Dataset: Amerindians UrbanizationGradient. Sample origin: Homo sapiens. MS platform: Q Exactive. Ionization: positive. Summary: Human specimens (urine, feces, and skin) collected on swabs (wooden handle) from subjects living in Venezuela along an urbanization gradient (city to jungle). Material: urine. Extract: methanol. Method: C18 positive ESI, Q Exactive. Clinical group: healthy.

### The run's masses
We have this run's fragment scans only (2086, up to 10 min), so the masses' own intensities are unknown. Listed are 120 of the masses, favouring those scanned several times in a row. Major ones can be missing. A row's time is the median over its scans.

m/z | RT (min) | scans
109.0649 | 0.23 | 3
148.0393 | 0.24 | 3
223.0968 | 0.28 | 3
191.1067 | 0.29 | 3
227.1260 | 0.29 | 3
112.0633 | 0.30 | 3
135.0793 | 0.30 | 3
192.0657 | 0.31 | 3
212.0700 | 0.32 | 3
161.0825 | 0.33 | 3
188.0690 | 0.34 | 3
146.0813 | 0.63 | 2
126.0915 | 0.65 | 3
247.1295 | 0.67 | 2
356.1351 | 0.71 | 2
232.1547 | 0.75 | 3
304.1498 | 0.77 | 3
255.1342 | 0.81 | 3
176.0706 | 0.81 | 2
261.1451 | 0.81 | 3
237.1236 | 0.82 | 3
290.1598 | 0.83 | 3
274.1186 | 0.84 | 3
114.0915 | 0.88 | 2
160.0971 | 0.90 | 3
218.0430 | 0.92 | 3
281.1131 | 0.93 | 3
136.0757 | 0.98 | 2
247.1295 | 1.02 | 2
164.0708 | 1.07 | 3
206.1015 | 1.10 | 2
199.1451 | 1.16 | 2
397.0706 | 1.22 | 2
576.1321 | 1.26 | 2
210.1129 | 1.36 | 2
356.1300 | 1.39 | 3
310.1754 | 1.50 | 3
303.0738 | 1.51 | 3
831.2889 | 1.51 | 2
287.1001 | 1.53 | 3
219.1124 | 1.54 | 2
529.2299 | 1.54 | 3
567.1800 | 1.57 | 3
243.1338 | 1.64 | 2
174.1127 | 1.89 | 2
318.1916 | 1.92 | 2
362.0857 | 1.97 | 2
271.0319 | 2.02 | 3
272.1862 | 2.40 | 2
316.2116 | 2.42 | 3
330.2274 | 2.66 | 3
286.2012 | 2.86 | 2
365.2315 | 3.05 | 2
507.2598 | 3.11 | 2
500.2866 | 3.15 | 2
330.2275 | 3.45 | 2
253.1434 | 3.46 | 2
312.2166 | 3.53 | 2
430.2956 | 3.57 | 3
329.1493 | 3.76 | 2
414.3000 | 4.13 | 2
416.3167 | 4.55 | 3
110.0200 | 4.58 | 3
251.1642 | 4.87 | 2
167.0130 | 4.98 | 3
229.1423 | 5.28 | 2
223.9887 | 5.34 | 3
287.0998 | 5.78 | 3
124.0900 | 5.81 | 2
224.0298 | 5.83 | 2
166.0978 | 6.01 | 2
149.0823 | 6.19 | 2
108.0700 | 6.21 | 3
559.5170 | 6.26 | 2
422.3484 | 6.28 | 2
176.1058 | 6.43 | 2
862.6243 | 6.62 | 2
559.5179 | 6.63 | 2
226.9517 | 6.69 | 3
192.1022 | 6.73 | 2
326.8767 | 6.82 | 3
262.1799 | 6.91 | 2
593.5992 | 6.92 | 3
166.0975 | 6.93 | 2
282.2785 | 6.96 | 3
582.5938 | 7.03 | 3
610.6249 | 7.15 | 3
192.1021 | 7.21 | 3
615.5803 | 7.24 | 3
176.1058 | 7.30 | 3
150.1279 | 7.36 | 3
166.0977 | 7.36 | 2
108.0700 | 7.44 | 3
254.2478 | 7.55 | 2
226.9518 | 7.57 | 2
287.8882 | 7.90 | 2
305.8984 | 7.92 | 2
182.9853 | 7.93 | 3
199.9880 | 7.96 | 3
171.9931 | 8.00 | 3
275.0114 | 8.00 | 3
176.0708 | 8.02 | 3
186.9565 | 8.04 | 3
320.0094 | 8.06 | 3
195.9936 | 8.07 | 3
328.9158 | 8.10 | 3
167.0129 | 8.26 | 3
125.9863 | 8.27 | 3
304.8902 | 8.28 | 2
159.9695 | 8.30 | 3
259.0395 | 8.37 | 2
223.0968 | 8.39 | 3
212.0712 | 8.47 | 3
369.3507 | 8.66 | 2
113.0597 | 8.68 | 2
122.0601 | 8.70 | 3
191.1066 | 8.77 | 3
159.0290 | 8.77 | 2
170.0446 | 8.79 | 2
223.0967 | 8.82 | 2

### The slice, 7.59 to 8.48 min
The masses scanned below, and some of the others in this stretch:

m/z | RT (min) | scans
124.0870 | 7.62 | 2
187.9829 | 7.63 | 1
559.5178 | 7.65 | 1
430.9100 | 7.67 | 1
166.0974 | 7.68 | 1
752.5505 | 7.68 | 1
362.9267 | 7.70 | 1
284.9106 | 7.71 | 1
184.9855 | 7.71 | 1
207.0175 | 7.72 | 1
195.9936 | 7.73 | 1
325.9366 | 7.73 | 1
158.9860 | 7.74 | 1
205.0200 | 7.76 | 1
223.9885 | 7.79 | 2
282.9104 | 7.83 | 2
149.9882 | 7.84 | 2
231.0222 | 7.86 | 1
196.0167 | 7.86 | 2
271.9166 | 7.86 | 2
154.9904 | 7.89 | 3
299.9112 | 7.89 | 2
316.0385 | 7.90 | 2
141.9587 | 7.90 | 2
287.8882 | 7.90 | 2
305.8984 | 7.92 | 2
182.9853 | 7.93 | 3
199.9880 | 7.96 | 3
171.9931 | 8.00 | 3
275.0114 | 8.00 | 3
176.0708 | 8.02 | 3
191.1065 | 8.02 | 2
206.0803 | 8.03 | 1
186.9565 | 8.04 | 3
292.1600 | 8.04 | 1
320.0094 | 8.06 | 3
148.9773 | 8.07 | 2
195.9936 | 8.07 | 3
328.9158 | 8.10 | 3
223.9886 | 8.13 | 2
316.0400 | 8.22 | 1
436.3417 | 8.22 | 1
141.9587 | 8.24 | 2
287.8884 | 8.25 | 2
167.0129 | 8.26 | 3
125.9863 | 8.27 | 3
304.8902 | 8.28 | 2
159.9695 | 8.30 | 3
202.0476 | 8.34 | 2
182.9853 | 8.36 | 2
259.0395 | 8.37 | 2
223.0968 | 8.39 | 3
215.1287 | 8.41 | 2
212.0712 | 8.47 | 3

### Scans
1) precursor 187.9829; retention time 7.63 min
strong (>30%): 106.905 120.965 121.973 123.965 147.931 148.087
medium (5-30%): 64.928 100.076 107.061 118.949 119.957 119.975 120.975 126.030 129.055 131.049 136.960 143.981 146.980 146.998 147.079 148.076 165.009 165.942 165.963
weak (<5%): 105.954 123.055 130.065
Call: Reads as inorganic or metal-containing ion. (p = 0.80)

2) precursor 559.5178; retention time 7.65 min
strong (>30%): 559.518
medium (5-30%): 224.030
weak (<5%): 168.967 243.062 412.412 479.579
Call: The ion is C34H68N2NaO2+. This ion alone may not settle the call.

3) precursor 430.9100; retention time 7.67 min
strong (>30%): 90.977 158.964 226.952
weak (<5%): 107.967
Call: Reads as salt cluster ion. (p = 0.80)

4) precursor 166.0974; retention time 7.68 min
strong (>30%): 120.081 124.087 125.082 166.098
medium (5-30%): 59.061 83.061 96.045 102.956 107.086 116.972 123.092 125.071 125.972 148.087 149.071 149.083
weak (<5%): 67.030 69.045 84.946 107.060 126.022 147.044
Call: Likely formula C8H11N3O ([M+H]+, ion C8H12N3O+). (p = 0.85).
Peaks:
- 59.061 C2H7N2+
- 67.030 C3H3N2+ loss of C5H9NO
- 83.061 C4H7N2+ loss of C4H5NO
- 96.045 C5H6NO+ loss of C3H6N2
- 123.092 C7H11N2+ loss of HNCO
- 124.087 C6H10N3+ loss of C2H2O
- 125.071 C6H9N2O+ loss of C2H3N
- 148.087 C8H10N3+ loss of H2O
- 149.071 C8H9N2O+ loss of NH3
- 166.098 C8H12N3O+ (precursor)
Possible structures for C8H11N3O [M+H]+ (probability):
- N-(2,5-dimethylpyrimidin-4-yl)acetamide, CC(=O)Nc1nc(C)ncc1C (in silico): 9%
- CC(=O)Nc1cnc(C)nc1C (in silico): 4%
- CC(=O)Nc1nc(C)cnc1C (in silico): 4%
- other: 83%

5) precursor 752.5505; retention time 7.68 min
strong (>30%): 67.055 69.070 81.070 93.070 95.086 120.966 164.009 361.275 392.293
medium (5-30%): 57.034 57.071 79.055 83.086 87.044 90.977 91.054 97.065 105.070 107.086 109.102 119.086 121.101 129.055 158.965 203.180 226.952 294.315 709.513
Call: Small ions: 121.101 C9H13+, 119.086 C9H11+, 109.102 C8H13+, 107.086 C8H11+, 105.070 C8H9+, 95.086 C7H11+, 93.070 C7H9+, 91.054 C7H7+, 87.044 C4H7O2+, 83.086 C6H11+, 81.070 C6H9+, 79.055 C6H7+, 69.070 C5H9+, 67.055 C5H7+, 57.071 C4H9+, 57.034 C3H5O+. Often a marker: 91.054 (benzyl or tropylium); isomers are possible.

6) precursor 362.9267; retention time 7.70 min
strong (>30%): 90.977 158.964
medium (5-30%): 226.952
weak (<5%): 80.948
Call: Reads as salt cluster ion. (p = 0.94)

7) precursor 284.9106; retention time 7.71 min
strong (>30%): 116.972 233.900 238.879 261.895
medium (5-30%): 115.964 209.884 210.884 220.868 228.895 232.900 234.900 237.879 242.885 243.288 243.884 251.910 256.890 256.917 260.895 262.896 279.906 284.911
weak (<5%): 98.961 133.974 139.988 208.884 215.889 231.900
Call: Reads as inorganic or metal-containing ion. (p = 0.80)

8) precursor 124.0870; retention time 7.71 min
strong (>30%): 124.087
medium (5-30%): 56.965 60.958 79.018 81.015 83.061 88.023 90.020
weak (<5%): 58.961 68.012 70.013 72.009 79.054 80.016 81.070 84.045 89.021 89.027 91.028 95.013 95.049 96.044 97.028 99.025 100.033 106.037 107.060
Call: Ion formula probably C6H10N3+.

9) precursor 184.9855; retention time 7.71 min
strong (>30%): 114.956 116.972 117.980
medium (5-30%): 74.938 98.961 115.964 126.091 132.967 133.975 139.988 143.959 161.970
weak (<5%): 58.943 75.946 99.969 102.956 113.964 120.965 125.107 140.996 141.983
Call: Reads as inorganic or metal-containing ion. (p = 0.80)

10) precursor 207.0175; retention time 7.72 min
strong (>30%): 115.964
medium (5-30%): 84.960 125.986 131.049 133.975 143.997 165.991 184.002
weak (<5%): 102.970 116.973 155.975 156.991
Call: Reads as inorganic or metal-containing ion. (p = 0.80)

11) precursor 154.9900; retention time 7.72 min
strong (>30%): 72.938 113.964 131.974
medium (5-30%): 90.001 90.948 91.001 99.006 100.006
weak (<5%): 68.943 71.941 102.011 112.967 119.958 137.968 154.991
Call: Reads as iron adduct ion (FeC4H7N2O+). (p = 0.93)

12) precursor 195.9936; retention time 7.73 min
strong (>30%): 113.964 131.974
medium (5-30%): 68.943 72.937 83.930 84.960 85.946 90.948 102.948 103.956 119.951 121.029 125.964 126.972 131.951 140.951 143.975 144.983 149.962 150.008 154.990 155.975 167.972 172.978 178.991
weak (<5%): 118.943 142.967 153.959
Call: Reads as inorganic or metal-containing ion. (p = 0.80)

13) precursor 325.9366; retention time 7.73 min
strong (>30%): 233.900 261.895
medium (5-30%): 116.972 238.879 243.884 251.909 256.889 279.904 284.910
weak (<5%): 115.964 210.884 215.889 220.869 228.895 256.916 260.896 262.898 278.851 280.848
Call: Reads as inorganic or metal-containing ion. (p = 0.80)

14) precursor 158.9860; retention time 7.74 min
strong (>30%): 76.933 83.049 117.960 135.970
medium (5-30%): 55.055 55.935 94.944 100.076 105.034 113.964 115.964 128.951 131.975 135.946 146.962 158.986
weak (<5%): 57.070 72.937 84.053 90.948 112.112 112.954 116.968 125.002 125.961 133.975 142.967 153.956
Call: Reads as inorganic or metal-containing ion. (p = 0.80)

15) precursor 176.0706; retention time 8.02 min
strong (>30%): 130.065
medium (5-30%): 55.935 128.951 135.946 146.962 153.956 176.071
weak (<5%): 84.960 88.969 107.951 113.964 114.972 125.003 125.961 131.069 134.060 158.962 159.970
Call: [M+H]+ of C10H9NO2: Indole-3-acetic acid, O=C(O)Cc1c[nH]c2ccccc12. (p = 0.90).
Peaks:
- 130.065 C9H8N+ indolylmethyl (quinolinium)
- 134.060 C8H8NO+ loss of C2H2O
- 176.071 C10H10NO2+ (precursor)
Possible structures for C10H9NO2 [M+H]+ (probability):
- Indole-3-acetic acid, O=C(O)Cc1c[nH]c2ccccc12: 90%
- other: 10%

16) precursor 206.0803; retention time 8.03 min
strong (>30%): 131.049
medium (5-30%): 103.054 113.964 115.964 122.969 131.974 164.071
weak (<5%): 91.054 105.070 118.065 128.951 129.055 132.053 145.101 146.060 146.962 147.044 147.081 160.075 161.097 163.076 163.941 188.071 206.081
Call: The ion is C11H12NO3+. (p = 0.92).
Peaks:
- 103.054 C8H7+
- 129.055 C6H9O3+ loss of C5H3N
- 131.049 C9H7O+ loss of C2H5NO2
- 164.071 C9H10NO2+ loss of C2H2O
- 206.081 C11H12NO3+ (precursor)

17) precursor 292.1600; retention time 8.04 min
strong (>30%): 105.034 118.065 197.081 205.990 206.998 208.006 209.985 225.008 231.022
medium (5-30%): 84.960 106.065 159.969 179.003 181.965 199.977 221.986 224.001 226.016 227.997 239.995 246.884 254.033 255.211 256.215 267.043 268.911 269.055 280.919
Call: Unknown.

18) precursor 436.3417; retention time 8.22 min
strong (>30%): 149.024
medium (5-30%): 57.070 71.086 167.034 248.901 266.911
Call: Likely formula C26H42O4 ([M+NH4]+, ion C26H46NO4+). (p = 0.90). Likely class: Benzene and substituted derivatives.
Peaks:
- 57.070 C4H9+
- 71.086 C5H11+
- 149.024 C8H5O3+
- 167.034 C8H7O4+
Possible structures for C26H42O4 [M+NH4]+ (probability):
- Dinonyl phthalate, CCCCCCCCCOC(=O)c1ccccc1C(=O)OCCCCCCCCC: 11%
- Octyl decyl phthalate, CCCCCCCCCCOC(=O)c1ccccc1C(=O)OCCCCCCCC: 5%
- 1-O-heptyl 2-O-undecyl benzene-1,2-dicarboxylate, CCCCCCCCCCCOC(=O)c1ccccc1C(=O)OCCCCCCC: 4%
- bis(2-ethylheptyl) benzene-1,2-dicarboxylate, CCCCCC(CC)COC(=O)c1ccccc1C(=O)OCC(CC)CCCCC: 3%
- other: 77%

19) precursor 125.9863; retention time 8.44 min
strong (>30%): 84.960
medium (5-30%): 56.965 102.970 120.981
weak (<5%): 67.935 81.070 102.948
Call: Reads as calcium adduct ion (CaC3H4NO2+). (p = 0.65)

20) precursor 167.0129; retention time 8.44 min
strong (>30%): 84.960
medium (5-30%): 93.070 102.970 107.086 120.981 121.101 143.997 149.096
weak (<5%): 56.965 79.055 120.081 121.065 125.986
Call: Reads as inorganic or metal-containing ion. (p = 0.80)

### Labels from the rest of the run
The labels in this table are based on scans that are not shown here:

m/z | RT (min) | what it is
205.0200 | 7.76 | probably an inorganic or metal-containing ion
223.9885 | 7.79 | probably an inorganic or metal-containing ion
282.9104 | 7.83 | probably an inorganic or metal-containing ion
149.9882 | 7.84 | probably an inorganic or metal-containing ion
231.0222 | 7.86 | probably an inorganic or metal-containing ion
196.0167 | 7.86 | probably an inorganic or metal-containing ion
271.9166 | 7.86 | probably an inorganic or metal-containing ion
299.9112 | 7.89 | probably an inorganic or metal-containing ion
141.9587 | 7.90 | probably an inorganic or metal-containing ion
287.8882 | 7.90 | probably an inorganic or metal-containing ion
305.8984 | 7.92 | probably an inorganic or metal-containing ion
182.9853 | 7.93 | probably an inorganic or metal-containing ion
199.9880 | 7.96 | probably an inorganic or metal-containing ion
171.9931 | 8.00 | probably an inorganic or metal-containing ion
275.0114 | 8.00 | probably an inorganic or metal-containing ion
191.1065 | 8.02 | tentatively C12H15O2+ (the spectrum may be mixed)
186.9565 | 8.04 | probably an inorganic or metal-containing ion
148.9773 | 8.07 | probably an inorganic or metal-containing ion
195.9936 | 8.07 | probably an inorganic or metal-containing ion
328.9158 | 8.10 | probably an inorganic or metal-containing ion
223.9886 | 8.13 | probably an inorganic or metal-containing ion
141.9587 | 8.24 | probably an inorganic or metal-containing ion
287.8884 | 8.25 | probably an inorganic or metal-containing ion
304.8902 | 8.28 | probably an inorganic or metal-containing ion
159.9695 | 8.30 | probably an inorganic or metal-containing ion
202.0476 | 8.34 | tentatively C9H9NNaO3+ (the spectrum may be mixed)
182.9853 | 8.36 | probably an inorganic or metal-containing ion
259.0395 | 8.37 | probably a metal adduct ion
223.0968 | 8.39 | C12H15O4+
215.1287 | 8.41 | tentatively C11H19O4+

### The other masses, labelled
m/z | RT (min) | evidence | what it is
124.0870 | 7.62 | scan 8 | tentatively C6H10N3+
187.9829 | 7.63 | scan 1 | probably an inorganic or metal-containing ion
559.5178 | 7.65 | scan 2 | probably C34H68N2NaO2+
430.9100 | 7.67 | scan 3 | probably a salt cluster ion
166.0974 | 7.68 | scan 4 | probably C8H11N3O [M+H]+
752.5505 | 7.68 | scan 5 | unlabelled
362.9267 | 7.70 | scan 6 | probably a salt cluster ion
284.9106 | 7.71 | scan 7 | probably an inorganic or metal-containing ion
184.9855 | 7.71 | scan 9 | probably an inorganic or metal-containing ion
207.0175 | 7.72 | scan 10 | probably an inorganic or metal-containing ion
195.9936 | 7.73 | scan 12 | probably an inorganic or metal-containing ion
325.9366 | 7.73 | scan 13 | probably an inorganic or metal-containing ion
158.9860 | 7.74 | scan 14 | probably an inorganic or metal-containing ion
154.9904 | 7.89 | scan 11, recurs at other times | probably an iron adduct ion (perhaps background, or a peak's tail)
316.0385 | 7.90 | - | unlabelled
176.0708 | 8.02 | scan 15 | Indole-3-acetic acid, C10H9NO2 [M+H]+
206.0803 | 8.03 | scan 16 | C11H12NO3+
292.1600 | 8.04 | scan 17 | unlabelled
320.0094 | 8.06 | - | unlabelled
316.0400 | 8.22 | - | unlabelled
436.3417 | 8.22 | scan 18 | probably C26H42O4 [M+NH4]+
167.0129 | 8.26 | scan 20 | probably an inorganic or metal-containing ion
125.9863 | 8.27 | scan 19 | probably a calcium adduct ion
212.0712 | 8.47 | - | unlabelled